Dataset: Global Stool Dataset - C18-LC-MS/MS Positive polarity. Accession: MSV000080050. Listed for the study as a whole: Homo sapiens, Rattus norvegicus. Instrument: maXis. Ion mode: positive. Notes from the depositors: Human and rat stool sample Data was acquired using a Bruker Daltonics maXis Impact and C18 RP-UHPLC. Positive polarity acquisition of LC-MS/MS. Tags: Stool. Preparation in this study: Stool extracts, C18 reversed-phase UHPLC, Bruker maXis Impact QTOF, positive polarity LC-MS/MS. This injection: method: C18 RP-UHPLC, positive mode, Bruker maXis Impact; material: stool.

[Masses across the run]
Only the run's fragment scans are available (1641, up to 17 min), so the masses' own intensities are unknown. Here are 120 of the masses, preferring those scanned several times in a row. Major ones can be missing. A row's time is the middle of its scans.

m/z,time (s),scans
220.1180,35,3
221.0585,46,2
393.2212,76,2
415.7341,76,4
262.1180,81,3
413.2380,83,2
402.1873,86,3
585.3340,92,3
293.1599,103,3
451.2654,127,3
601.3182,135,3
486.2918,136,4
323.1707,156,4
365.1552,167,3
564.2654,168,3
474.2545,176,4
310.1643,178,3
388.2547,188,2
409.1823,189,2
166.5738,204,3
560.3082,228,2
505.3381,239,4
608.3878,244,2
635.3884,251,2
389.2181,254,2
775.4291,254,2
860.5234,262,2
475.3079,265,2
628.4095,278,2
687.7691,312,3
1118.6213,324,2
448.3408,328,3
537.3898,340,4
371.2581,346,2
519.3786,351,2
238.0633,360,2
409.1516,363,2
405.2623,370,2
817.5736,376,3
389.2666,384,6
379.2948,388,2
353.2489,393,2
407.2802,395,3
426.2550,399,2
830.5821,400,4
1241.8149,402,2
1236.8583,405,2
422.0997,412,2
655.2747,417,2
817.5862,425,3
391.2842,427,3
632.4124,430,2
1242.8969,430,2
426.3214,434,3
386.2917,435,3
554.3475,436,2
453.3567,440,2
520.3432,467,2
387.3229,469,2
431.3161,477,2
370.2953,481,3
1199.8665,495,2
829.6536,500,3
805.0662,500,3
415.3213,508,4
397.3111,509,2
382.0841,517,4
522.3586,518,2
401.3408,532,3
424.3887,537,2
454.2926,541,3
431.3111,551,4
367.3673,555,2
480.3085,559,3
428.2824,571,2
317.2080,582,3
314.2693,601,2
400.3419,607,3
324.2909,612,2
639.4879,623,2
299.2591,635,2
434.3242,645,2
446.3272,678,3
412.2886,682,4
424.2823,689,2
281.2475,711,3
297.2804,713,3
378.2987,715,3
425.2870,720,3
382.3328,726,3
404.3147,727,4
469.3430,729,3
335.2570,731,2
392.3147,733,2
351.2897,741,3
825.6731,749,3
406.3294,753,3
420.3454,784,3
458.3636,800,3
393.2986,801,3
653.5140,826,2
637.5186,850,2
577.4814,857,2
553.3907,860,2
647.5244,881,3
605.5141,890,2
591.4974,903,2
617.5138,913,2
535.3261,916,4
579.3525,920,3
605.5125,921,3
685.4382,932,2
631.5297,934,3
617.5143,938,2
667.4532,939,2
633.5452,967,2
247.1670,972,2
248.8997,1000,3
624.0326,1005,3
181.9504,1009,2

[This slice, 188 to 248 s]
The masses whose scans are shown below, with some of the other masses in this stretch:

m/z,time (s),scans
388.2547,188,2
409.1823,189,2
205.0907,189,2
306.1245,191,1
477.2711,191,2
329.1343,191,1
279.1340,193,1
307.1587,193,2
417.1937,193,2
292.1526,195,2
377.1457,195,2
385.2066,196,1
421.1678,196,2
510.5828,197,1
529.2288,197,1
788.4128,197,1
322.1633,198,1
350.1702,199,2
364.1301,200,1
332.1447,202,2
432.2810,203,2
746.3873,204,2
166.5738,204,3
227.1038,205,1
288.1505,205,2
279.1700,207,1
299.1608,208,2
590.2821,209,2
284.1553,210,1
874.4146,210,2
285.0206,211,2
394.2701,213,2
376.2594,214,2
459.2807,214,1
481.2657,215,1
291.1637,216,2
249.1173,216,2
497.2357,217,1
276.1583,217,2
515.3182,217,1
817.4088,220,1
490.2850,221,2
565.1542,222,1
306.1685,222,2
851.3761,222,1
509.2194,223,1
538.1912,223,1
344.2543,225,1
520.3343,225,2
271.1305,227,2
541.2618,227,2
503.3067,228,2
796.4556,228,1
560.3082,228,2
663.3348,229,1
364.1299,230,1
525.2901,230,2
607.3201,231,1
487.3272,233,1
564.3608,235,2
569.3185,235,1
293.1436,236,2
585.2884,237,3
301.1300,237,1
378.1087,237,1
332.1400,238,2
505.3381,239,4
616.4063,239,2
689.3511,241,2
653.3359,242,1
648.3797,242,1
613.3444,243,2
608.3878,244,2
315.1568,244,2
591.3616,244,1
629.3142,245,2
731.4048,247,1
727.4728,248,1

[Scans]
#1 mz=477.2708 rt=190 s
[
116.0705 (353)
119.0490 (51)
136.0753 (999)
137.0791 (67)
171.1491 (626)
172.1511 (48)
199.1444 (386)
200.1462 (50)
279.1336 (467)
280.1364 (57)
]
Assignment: Likely formula C24H36N4O6 ([M+H]+, ion C24H37N4O6+).
Candidates for C24H36N4O6 [M+H]+, with the chance of each:
- CC(C)C(N)C(=O)NC(C(=O)NC(Cc1ccc(O)cc1)C(=O)N1CCCC1C(=O)O)C(C)C (in silico), p=22%
- none of these, p=78%

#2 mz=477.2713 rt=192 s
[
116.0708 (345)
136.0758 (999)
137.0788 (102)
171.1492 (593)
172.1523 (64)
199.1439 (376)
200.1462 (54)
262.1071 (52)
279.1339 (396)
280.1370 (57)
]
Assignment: Likely formula C24H36N4O6 ([M+H]+, ion C24H37N4O6+).
Candidates for C24H36N4O6 [M+H]+, with the chance of each:
- CC(C)C(N)C(=O)NC(C(=O)NC(Cc1ccc(O)cc1)C(=O)N1CCCC1C(=O)O)C(C)C (in silico), p=22%
- none of these, p=78%

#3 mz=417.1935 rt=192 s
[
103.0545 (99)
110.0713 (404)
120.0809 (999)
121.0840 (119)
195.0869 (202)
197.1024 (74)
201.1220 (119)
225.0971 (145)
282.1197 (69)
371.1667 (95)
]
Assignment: Fragments with one fitting formula: 120.0809 C8H10N+, 103.0545 C8H7+. Commonly read as 120.0809 (phenylalanine immonium), though other structures fit.

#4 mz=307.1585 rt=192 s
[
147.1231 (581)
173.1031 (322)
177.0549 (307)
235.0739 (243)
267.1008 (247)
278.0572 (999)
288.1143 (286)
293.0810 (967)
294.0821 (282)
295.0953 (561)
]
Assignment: Likely metal adduct ion.

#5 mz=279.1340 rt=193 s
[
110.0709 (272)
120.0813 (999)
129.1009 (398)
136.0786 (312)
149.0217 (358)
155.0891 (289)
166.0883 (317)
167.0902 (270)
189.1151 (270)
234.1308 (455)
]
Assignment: Fragments with one fitting formula: 120.0813 C8H10N+. Commonly read as 120.0813 (phenylalanine immonium), though other structures fit.

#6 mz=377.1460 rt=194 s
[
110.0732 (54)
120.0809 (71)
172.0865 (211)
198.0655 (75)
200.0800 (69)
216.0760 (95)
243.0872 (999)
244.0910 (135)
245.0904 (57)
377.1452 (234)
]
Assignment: Tentative: Riboflavin (C17H20N4O6, [M+H]+), Cc1cc2nc3c(=O)[nH]c(=O)nc-3n(CC(O)C(O)C(O)CO)c2cc1C, or a close isomer. Belongs to Organoheterocyclic compounds > Pteridines and derivatives.

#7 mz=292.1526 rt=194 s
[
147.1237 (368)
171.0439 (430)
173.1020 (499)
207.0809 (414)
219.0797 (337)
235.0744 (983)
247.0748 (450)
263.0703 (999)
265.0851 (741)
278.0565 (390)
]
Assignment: Fragments with one fitting formula: 147.1237 C5H15N4O+.

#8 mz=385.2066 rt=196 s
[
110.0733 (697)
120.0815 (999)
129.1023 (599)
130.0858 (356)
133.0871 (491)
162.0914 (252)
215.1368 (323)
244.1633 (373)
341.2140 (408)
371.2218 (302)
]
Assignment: Neutral losses: CO2 to 341.2140. Fragments with one fitting formula: 120.0815 C8H10N+. Commonly read as 120.0815 (phenylalanine immonium), though other structures fit.

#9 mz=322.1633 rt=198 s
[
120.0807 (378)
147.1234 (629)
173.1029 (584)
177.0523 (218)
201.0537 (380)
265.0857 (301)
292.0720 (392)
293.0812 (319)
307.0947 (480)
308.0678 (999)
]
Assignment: Fragments with one fitting formula: 147.1234 C5H15N4O+, 120.0807 C8H10N+. Commonly read as 120.0807 (phenylalanine immonium), though other structures fit.

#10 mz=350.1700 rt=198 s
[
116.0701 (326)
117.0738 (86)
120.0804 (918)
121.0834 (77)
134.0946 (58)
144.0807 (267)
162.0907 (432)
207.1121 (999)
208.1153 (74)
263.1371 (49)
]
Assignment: Fragment formulas: 207.1121 C11H15N2O2+, 162.0907 C10H12NO+, 120.0804 C8H10N+, 116.0701 C5H10NO2+. Tentatively Ser-Phe-Pro, NC(CO)C(=O)NC(Cc1ccccc1)C(=O)N1CCCC1C(=O)O or a related isomer (C17H23N3O5, [M+H]+).

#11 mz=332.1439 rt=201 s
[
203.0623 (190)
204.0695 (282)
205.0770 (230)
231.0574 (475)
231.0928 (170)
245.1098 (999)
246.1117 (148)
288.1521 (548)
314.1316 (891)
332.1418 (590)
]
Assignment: Assigned ions: 314.1316 C17H17FN3O2+, 288.1521 C16H19FN3O+, 245.1098 C14H14FN2O+. Likely formula C17H18FN3O3 ([M+H]+, ion C17H19FN3O3+).

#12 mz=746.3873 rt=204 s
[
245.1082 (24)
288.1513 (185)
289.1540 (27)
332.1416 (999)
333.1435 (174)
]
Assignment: Candidate ion formulas, none certain: C36H61NO13P+ 0.12.

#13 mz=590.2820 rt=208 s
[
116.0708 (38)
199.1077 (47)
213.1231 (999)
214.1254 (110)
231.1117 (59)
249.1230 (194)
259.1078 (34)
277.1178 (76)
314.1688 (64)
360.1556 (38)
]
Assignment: Ion formula probably C26H41N5NaO9+. Another ion of the same compound would help confirm this.

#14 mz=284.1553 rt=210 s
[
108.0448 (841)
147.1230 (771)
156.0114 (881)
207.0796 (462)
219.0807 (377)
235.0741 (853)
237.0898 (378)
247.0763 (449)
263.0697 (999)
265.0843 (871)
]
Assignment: Fragments with one fitting formula: 147.1230 C5H15N4O+.

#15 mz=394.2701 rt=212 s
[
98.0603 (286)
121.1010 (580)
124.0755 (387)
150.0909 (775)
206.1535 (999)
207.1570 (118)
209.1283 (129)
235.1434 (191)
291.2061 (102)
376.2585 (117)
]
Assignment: Assigned ions: 206.1535 C13H20NO+, 150.0909 C9H12NO+. Ion formula probably C21H36N3O4+.

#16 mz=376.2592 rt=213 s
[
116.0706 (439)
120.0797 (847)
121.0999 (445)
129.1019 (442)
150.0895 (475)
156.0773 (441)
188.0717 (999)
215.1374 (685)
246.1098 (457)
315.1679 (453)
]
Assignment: Ion formula probably C21H34N3O3+. Another ion of the same compound would help confirm this.

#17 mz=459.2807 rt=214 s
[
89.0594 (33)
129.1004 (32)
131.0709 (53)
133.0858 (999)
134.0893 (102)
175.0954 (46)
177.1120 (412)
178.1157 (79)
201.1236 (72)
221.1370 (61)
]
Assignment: Fragments: 177.1120 C8H17O4+, 133.0858 C6H13O3+. Tentatively decaethylene glycol, OCCOCCOCCOCCOCCOCCOCCOCCOCCOCCO (C20H42O11, [M+H]+). Likely class: Organooxygen compounds.
Candidates for C20H42O11 [M+H]+, with the chance of each:
- decaethylene glycol, OCCOCCOCCOCCOCCOCCOCCOCCOCCOCCO, p=63%
- none of these, p=37%

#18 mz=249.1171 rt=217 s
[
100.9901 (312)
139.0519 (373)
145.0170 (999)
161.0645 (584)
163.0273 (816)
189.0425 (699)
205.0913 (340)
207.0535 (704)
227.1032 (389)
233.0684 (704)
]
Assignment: Likely calcium adduct ion: CaC10H24NOCl+.

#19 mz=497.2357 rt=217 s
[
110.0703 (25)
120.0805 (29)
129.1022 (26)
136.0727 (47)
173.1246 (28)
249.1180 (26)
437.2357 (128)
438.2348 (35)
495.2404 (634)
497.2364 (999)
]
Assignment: Appears at about the same time as scan 17, and the two masses fit one molecule, C20H42O11, as [M+H]+ there and [M+K]+ here. That would make the ion C20H42KO11+.

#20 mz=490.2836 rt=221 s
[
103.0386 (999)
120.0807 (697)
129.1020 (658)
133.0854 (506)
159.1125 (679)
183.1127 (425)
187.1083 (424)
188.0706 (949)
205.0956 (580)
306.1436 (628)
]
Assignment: Fragments with one fitting formula: 120.0807 C8H10N+, 103.0386 C4H7O3+. Commonly read as 120.0807 (phenylalanine immonium), though other structures fit.

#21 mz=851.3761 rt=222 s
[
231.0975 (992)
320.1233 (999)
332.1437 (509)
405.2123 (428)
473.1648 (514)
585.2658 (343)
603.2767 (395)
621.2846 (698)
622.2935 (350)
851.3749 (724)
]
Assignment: Unassigned.

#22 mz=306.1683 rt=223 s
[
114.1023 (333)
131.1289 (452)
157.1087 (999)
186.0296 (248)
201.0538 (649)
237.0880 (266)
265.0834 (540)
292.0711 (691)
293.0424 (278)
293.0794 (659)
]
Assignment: Fragments with one fitting formula: 131.1289 C5H15N4+.

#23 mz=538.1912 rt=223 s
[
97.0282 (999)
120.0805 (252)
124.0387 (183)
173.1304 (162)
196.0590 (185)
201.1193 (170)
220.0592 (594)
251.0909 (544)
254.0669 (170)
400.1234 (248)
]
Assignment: Peaks explained: 400.1234 C17H22NO10+, 251.0909 C13H15O5+, 220.0592 C11H10NO4+, 97.0282 C5H5O2+. Ion formula probably C25H32NO12+.

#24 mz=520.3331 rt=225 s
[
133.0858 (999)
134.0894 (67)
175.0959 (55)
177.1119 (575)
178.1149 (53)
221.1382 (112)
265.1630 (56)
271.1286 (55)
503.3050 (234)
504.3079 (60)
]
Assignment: Likely undecaethylene glycol, OCCOCCOCCOCCOCCOCCOCCOCCOCCOCCOCCO (C22H46O12, [M+NH4]+). A better scan would help confirm this.
Candidates for C22H46O12 [M+NH4]+, with the chance of each:
- undecaethylene glycol, OCCOCCOCCOCCOCCOCCOCCOCCOCCOCCOCCO, p=79%
- CCOC(O)COCCOCCOCCOCCOCCOCCOCCOCCOCCO, p=3%
- none of these, p=18%

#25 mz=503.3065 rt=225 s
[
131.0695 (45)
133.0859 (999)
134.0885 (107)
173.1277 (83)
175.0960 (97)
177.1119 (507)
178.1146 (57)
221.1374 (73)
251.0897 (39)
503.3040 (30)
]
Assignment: Elutes with scan 24, and together they fit one molecule, C22H46O12, as [M+NH4]+ there and [M+H]+ here. Peaks explained: 221.1374 C10H21O5+, 177.1119 C8H17O4+, 175.0960 C8H15O4+, 133.0859 C6H13O3+. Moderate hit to undecaethylene glycol, OCCOCCOCCOCCOCCOCCOCCOCCOCCOCCOCCO; C22H46O12 as [M+H]+. The formula is firmer than the structure. Compound class: Organic oxygen compounds / Organooxygen compounds.

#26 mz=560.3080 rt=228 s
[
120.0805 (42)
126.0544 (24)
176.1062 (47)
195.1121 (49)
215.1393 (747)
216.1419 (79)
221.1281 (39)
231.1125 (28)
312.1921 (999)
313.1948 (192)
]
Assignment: Likely formula C28H41N5O7 ([M+H]+, ion C28H42N5O7+). Likely class: Polypeptides.
Candidates for C28H41N5O7 [M+H]+, with the chance of each:
- CC(C)C(NC(=O)C1CCCN1C(=O)C1CCCN1C(=O)C(NC(=O)C(N)Cc1ccccc1)C(C)O)C(=O)O (in silico), p=22%
- none of these, p=78%

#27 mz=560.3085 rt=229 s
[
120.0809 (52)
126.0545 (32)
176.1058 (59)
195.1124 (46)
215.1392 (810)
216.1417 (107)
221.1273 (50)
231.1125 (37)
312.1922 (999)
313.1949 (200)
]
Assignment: Peaks explained: 312.1922 C15H26N3O4+, 221.1273 C12H17N2O2+, 215.1392 C10H19N2O3+, 195.1124 C10H15N2O2+, 176.1058 C11H14NO+, 120.0809 C8H10N+. Likely formula C28H41N5O7 ([M+H]+, ion C28H42N5O7+). Likely class: Polypeptides.
Candidates for C28H41N5O7 [M+H]+, with the chance of each:
- CC(C)C(NC(=O)C1CCCN1C(=O)C1CCCN1C(=O)C(NC(=O)C(N)Cc1ccccc1)C(C)O)C(=O)O (in silico), p=22%
- none of these, p=78%

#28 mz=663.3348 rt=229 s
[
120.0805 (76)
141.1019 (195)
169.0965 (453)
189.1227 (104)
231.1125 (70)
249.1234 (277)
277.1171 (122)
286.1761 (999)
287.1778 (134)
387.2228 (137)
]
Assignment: Likely formula C31H46N6O10 ([M+H]+, ion C31H47N6O10+). Likely class: Polypeptides.
Candidates for C31H46N6O10 [M+H]+, with the chance of each:
- CC(NC(=O)C1CCCN1C(=O)C(NC(=O)C(Cc1ccccc1)NC(=O)C(N)CCC(=O)O)C(C)O)C(=O)NC(C(=O)O)C(C)C (in silico), p=19%
- none of these, p=81%

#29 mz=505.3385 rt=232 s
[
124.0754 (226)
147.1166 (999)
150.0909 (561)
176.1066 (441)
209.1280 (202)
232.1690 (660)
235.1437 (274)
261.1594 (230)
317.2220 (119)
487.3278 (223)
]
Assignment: Candidate ion formulas, none certain: C27H45N4O5+ 0.34. Neutral losses: H2O to 487.3278. Fragments with one fitting formula: 147.1166 C11H15+.

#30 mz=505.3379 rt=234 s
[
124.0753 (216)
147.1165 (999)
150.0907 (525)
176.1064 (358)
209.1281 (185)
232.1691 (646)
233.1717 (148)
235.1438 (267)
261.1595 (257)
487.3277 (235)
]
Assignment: Candidate ion formulas, none certain: C27H45N4O5+ 0.36. Neutral losses: H2O to 487.3277. Fragments with one fitting formula: 147.1165 C11H15+.

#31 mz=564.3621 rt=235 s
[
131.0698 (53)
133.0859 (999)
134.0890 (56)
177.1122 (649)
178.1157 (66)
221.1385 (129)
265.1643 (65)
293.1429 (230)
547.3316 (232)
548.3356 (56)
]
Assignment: Assigned product ions: 547.3316 C24H51O13+, 221.1385 C10H21O5+, 177.1122 C8H17O4+, 133.0859 C6H13O3+. Ion formula C24H54NO13+; adduct and structure open. Likely class: Organooxygen compounds.

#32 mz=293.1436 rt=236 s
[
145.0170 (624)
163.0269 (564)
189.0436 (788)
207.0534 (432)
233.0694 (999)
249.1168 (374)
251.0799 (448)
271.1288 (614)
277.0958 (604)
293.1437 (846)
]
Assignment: Likely calcium adduct ion: CaC15H25O3+.

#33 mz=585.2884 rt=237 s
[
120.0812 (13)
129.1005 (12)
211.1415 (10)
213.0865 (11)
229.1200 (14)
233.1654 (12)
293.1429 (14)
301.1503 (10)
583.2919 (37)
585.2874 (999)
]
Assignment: Fragments with one fitting formula: 120.0812 C8H10N+. Commonly read as 120.0812 (phenylalanine immonium), though other structures fit.

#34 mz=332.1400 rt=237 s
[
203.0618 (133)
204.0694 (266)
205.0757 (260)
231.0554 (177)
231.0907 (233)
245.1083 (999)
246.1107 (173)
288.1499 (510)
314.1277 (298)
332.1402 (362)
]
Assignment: Fragment formulas: 314.1277 C17H17FN3O2+, 288.1499 C16H19FN3O+, 231.0554 C12H8FN2O2+. Likely formula C17H18FN3O3 ([M+H]+, ion C17H19FN3O3+). Likely class: Quinolines and derivatives.

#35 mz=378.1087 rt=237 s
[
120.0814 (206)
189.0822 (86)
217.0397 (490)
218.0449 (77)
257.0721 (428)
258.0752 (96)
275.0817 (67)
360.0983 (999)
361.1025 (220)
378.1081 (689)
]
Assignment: Fragments: 360.0983 C17H15FN3O5+, 257.0721 C14H10FN2O2+. Likely formula C17H16FN3O6 ([M+H]+, ion C17H17FN3O6+). Likely class: Carboxylic acids and derivatives.
Candidates for C17H16FN3O6 [M+H]+, with the chance of each:
- O=C(O)CNC(=O)CNc1cc2c(cc1F)c(=O)c(C(=O)O)cn2C1CC1 (in silico), p=11%
- none of these, p=89%

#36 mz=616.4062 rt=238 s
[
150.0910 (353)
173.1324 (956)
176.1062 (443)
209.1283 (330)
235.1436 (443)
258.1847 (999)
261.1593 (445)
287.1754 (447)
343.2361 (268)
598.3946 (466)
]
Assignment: Neutral losses: H2O to 598.3946. Fragments with one fitting formula: 173.1324 C13H17+.

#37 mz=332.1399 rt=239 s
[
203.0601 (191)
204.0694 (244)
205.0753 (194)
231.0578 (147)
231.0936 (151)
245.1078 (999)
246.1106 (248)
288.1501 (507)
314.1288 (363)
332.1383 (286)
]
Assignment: Fragments: 314.1288 C17H17FN3O2+, 288.1501 C16H19FN3O+, 231.0936 C13H12FN2O+. Likely formula C17H18FN3O3 ([M+H]+, ion C17H19FN3O3+). Likely class: Quinolines and derivatives.

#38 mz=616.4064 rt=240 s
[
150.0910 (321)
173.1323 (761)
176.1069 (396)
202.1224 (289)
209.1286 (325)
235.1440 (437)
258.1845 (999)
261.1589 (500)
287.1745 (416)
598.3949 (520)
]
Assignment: Neutral losses: H2O to 598.3949. Fragments with one fitting formula: 173.1323 C13H17+.

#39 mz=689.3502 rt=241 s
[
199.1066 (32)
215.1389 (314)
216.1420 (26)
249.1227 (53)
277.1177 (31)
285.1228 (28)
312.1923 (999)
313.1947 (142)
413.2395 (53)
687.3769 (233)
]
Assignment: Likely formula C33H48N6O10 ([M+H]+, ion C33H49N6O10+). Likely class: Polypeptides.
Candidates for C33H48N6O10 [M+H]+, with the chance of each:
- CC(C)C(NC(=O)C1CCCN1C(=O)C1CCCN1C(=O)C(NC(=O)C(Cc1ccccc1)NC(=O)C(N)CCC(=O)O)C(C)O)C(=O)O (in silico), p=21%
- none of these, p=79%

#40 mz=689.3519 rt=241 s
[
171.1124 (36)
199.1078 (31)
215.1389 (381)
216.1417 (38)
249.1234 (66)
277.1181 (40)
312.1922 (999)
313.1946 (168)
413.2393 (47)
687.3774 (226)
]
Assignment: Fragment formulas: 312.1922 C15H26N3O4+, 215.1389 C10H19N2O3+. Likely formula C33H48N6O10 ([M+H]+, ion C33H49N6O10+). Likely class: Polypeptides.
Candidates for C33H48N6O10 [M+H]+, with the chance of each:
- CC(C)C(NC(=O)C1CCCN1C(=O)C1CCCN1C(=O)C(NC(=O)C(Cc1ccccc1)NC(=O)C(N)CCC(=O)O)C(C)O)C(=O)O (in silico), p=21%
- none of these, p=79%

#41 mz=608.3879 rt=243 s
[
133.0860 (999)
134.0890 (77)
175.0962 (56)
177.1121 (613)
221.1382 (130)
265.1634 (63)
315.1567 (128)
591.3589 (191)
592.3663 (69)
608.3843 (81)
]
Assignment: Likely HO-PEG13-OH, OCCOCCOCCOCCOCCOCCOCCOCCOCCOCCOCCOCCOCCO (C26H54O14, [M+NH4]+). Likely class: Organooxygen compounds.
Candidates for C26H54O14 [M+NH4]+, with the chance of each:
- HO-PEG13-OH, OCCOCCOCCOCCOCCOCCOCCOCCOCCOCCOCCOCCOCCO, p=74%
- none of these, p=26%

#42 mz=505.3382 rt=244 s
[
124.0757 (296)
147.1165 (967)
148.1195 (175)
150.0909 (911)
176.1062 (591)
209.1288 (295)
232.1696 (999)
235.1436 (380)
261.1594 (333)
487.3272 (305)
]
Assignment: Candidate ion formulas, none certain: C27H45N4O5+ 0.18. Neutral losses: H2O to 487.3272. Fragments with one fitting formula: 147.1165 C11H15+.

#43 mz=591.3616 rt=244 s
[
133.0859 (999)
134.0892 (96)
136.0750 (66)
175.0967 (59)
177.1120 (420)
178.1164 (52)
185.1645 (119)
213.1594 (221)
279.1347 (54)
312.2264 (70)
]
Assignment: Elutes with scan 41, and together they fit one molecule, C26H54O14, as [M+NH4]+ there and [M+H]+ here. Tentatively HO-PEG13-OH, OCCOCCOCCOCCOCCOCCOCCOCCOCCOCCOCCOCCOCCO (C26H54O14, [M+H]+). Likely class: Organooxygen compounds.
Candidates for C26H54O14 [M+H]+, with the chance of each:
- HO-PEG13-OH, OCCOCCOCCOCCOCCOCCOCCOCCOCCOCCOCCOCCOCCO, p=58%
- none of these, p=42%

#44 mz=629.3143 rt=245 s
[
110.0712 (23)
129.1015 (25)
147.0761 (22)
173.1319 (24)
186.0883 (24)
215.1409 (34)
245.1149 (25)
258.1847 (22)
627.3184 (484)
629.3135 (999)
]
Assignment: Elutes with scan 41, and together they fit one molecule, C26H54O14, as [M+NH4]+ there and [M+K]+ here. The ion is then C26H54KO14+.

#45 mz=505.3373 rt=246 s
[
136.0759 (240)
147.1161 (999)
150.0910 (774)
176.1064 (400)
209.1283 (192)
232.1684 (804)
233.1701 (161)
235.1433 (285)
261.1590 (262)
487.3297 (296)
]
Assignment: Candidate ion formulas, none certain: C27H45N4O5+ 0.29.

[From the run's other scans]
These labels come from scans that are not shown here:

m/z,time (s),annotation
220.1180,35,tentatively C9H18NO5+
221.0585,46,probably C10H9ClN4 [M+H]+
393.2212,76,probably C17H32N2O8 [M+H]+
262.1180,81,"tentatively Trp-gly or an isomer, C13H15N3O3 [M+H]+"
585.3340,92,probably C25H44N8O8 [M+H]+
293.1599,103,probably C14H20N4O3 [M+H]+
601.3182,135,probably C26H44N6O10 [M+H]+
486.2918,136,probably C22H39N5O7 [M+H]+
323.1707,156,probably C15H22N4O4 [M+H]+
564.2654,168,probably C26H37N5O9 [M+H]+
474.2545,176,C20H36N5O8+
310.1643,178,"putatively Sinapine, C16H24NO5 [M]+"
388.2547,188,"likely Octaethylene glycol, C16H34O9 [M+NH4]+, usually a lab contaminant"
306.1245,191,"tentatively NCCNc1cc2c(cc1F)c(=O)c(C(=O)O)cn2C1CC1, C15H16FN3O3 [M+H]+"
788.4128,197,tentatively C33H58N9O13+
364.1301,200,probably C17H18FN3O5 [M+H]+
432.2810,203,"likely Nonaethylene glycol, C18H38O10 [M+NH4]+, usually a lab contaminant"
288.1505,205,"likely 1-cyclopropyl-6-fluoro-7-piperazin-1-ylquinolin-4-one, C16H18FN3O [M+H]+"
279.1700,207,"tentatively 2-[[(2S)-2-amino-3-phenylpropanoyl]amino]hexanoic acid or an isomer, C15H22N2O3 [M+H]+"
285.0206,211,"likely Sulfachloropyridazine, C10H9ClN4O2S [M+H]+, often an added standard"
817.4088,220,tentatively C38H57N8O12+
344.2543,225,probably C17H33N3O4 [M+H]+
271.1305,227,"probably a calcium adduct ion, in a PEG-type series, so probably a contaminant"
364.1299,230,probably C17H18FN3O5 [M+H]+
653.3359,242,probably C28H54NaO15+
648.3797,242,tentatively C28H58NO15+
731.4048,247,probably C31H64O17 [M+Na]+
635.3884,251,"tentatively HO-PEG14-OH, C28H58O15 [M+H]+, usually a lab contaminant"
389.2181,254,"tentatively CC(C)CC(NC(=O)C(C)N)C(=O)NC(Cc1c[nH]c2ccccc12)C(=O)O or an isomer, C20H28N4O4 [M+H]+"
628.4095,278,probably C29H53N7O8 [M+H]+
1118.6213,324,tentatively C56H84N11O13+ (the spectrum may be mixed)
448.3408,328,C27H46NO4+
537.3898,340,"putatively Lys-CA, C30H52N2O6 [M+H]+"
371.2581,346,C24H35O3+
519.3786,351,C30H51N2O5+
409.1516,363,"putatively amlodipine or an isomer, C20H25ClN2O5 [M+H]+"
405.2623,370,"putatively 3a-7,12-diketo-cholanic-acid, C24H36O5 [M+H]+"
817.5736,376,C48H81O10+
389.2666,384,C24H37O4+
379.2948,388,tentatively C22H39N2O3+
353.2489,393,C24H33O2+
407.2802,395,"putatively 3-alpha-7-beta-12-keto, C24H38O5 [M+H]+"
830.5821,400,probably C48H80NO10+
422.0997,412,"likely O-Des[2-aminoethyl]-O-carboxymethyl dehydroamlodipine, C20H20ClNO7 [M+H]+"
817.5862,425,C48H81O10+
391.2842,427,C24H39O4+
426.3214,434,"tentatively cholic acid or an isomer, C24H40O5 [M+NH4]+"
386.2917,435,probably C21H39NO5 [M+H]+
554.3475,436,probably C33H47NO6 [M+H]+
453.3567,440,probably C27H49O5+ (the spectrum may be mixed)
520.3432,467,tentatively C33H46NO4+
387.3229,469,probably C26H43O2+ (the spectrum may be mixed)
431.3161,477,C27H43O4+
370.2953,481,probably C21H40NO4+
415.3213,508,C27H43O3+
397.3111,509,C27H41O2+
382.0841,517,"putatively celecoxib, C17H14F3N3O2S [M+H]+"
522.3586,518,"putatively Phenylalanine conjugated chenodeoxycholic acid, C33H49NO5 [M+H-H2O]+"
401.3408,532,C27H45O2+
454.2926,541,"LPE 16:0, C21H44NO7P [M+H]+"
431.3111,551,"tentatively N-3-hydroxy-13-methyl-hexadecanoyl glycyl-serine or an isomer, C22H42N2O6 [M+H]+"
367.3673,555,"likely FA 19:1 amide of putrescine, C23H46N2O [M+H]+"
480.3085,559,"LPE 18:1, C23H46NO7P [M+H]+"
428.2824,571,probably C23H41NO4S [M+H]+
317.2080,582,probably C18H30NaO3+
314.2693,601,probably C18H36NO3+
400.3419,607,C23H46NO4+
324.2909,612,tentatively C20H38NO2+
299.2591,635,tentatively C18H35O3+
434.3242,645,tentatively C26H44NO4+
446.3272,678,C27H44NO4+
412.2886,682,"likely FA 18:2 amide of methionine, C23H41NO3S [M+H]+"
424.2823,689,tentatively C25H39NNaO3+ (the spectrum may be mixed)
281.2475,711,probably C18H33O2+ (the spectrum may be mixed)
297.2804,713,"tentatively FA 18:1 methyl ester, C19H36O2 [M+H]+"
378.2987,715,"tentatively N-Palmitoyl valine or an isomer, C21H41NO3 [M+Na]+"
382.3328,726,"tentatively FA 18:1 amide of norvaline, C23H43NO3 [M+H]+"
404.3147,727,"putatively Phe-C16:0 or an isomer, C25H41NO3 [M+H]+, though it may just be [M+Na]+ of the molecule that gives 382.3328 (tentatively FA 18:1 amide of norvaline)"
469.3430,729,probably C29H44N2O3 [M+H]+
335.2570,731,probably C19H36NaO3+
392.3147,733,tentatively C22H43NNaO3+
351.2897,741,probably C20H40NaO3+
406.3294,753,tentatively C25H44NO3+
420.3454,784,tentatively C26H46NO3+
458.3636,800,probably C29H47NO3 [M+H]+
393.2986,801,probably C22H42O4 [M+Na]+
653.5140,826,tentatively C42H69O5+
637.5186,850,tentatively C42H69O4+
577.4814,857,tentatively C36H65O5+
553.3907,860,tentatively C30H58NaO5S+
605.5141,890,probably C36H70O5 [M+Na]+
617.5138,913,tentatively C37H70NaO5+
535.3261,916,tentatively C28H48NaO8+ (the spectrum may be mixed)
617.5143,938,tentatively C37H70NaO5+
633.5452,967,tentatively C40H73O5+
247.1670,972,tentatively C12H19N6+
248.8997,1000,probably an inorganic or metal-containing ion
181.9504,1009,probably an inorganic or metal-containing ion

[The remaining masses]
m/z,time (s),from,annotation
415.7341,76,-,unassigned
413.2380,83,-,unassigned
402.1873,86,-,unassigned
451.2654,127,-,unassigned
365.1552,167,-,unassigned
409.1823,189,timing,"probably [M+K]+ of the molecule that gives 388.2547 (likely Octaethylene glycol), usually a lab contaminant"
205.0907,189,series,"probably an ethoxylated polymer, in a series 44.026 Da apart in neutral mass"
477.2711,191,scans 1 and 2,probably C24H36N4O6 [M+H]+
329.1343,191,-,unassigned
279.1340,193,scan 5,unassigned
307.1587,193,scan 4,probably a metal adduct ion
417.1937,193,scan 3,unassigned
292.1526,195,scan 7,unassigned
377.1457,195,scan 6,"tentatively Riboflavin or an isomer, C17H20N4O6 [M+H]+"
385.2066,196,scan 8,unassigned
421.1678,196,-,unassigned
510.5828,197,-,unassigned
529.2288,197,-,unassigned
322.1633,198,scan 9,unassigned
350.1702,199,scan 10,"tentatively Ser-Phe-Pro or an isomer, C17H23N3O5 [M+H]+"
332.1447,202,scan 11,probably C17H18FN3O3 [M+H]+
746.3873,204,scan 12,unassigned
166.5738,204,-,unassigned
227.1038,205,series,"probably an ethoxylated polymer, in a series 44.026 Da apart in neutral mass"
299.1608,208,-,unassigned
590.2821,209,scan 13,tentatively C26H41N5NaO9+
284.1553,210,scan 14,unassigned
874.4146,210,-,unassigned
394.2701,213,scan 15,tentatively C21H36N3O4+
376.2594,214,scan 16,tentatively C21H34N3O3+
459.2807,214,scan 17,"tentatively decaethylene glycol, C20H42O11 [M+H]+, usually a lab contaminant"
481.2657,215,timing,"probably [M+Na]+ of the molecule that gives 459.2807 (tentatively decaethylene glycol), usually a lab contaminant"
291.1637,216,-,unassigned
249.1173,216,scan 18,"probably a calcium adduct ion, in a PEG-type series, so probably a contaminant"
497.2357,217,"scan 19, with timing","probably [M+K]+ of the molecule that gives 459.2807 (tentatively decaethylene glycol), usually a lab contaminant"
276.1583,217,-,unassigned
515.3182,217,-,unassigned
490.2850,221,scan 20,unassigned
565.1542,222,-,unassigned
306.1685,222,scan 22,unassigned
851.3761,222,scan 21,unassigned
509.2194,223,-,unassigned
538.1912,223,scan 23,tentatively C25H32NO12+
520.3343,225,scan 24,"likely undecaethylene glycol, C22H46O12 [M+NH4]+, usually a lab contaminant"
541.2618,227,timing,"probably [M+K]+ of the molecule that gives 520.3343 (likely undecaethylene glycol), usually a lab contaminant"
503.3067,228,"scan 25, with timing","probably [M+H]+ of the molecule that gives 520.3343 (likely undecaethylene glycol), usually a lab contaminant"
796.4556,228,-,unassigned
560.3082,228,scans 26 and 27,probably C28H41N5O7 [M+H]+
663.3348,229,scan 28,probably C31H46N6O10 [M+H]+
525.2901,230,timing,"probably [M+Na]+ of the molecule that gives 520.3343 (likely undecaethylene glycol), usually a lab contaminant"
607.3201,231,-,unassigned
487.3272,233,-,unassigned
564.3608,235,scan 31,"C24H54NO13+, in a PEG-type series, so probably a contaminant"
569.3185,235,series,"probably an ethoxylated polymer, in a series 44.026 Da apart in neutral mass"
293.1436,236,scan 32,"probably a calcium adduct ion, in a PEG-type series, so probably a contaminant"
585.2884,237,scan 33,unassigned
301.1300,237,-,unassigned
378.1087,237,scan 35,probably C17H16FN3O6 [M+H]+
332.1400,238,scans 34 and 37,probably C17H18FN3O3 [M+H]+
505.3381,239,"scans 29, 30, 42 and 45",unassigned
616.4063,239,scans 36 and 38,unassigned
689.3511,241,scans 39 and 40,probably C33H48N6O10 [M+H]+
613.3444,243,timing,"probably [M+Na]+ of the molecule that gives 608.3878 (likely HO-PEG13-OH), usually a lab contaminant"
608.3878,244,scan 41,"likely HO-PEG13-OH, C26H54O14 [M+NH4]+, usually a lab contaminant"
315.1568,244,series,"probably an ethoxylated polymer, in a series 44.026 Da apart in neutral mass"
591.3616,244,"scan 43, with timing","probably [M+H]+ of the molecule that gives 608.3878 (likely HO-PEG13-OH), usually a lab contaminant"
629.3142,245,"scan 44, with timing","probably [M+K]+ of the molecule that gives 608.3878 (likely HO-PEG13-OH), usually a lab contaminant"
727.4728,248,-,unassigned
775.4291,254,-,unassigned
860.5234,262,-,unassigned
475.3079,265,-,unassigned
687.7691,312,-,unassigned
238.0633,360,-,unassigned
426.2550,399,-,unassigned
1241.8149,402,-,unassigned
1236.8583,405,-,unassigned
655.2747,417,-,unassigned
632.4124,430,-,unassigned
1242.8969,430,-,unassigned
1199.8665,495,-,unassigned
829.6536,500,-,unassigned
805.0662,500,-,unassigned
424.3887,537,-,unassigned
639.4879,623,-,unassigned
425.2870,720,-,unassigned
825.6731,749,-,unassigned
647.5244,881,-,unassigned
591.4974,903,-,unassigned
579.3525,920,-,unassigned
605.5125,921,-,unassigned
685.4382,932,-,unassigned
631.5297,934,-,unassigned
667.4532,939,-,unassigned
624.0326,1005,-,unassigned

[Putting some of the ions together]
- At 188 s, 2 masses probably come from one molecule, likely Octaethylene glycol (C16H34O9), usually a lab contaminant: 388.2547 [M+NH4]+ and 409.1823 [M+K]+.
- At 214 s, 3 masses probably come from one molecule, tentatively decaethylene glycol (C20H42O11), usually a lab contaminant: 459.2807 [M+H]+, 481.2657 [M+Na]+ and 497.2357 [M+K]+.
- At 225 s, 4 masses probably come from one molecule, likely undecaethylene glycol (C22H46O12), usually a lab contaminant: 520.3343 [M+NH4]+, 503.3067 [M+H]+, 525.2901 [M+Na]+ and 541.2618 [M+K]+.
- At 244 s, 4 masses probably come from one molecule, likely HO-PEG13-OH (C26H54O14), usually a lab contaminant: 608.3878 [M+NH4]+, 591.3616 [M+H]+, 613.3444 [M+Na]+ and 629.3142 [M+K]+.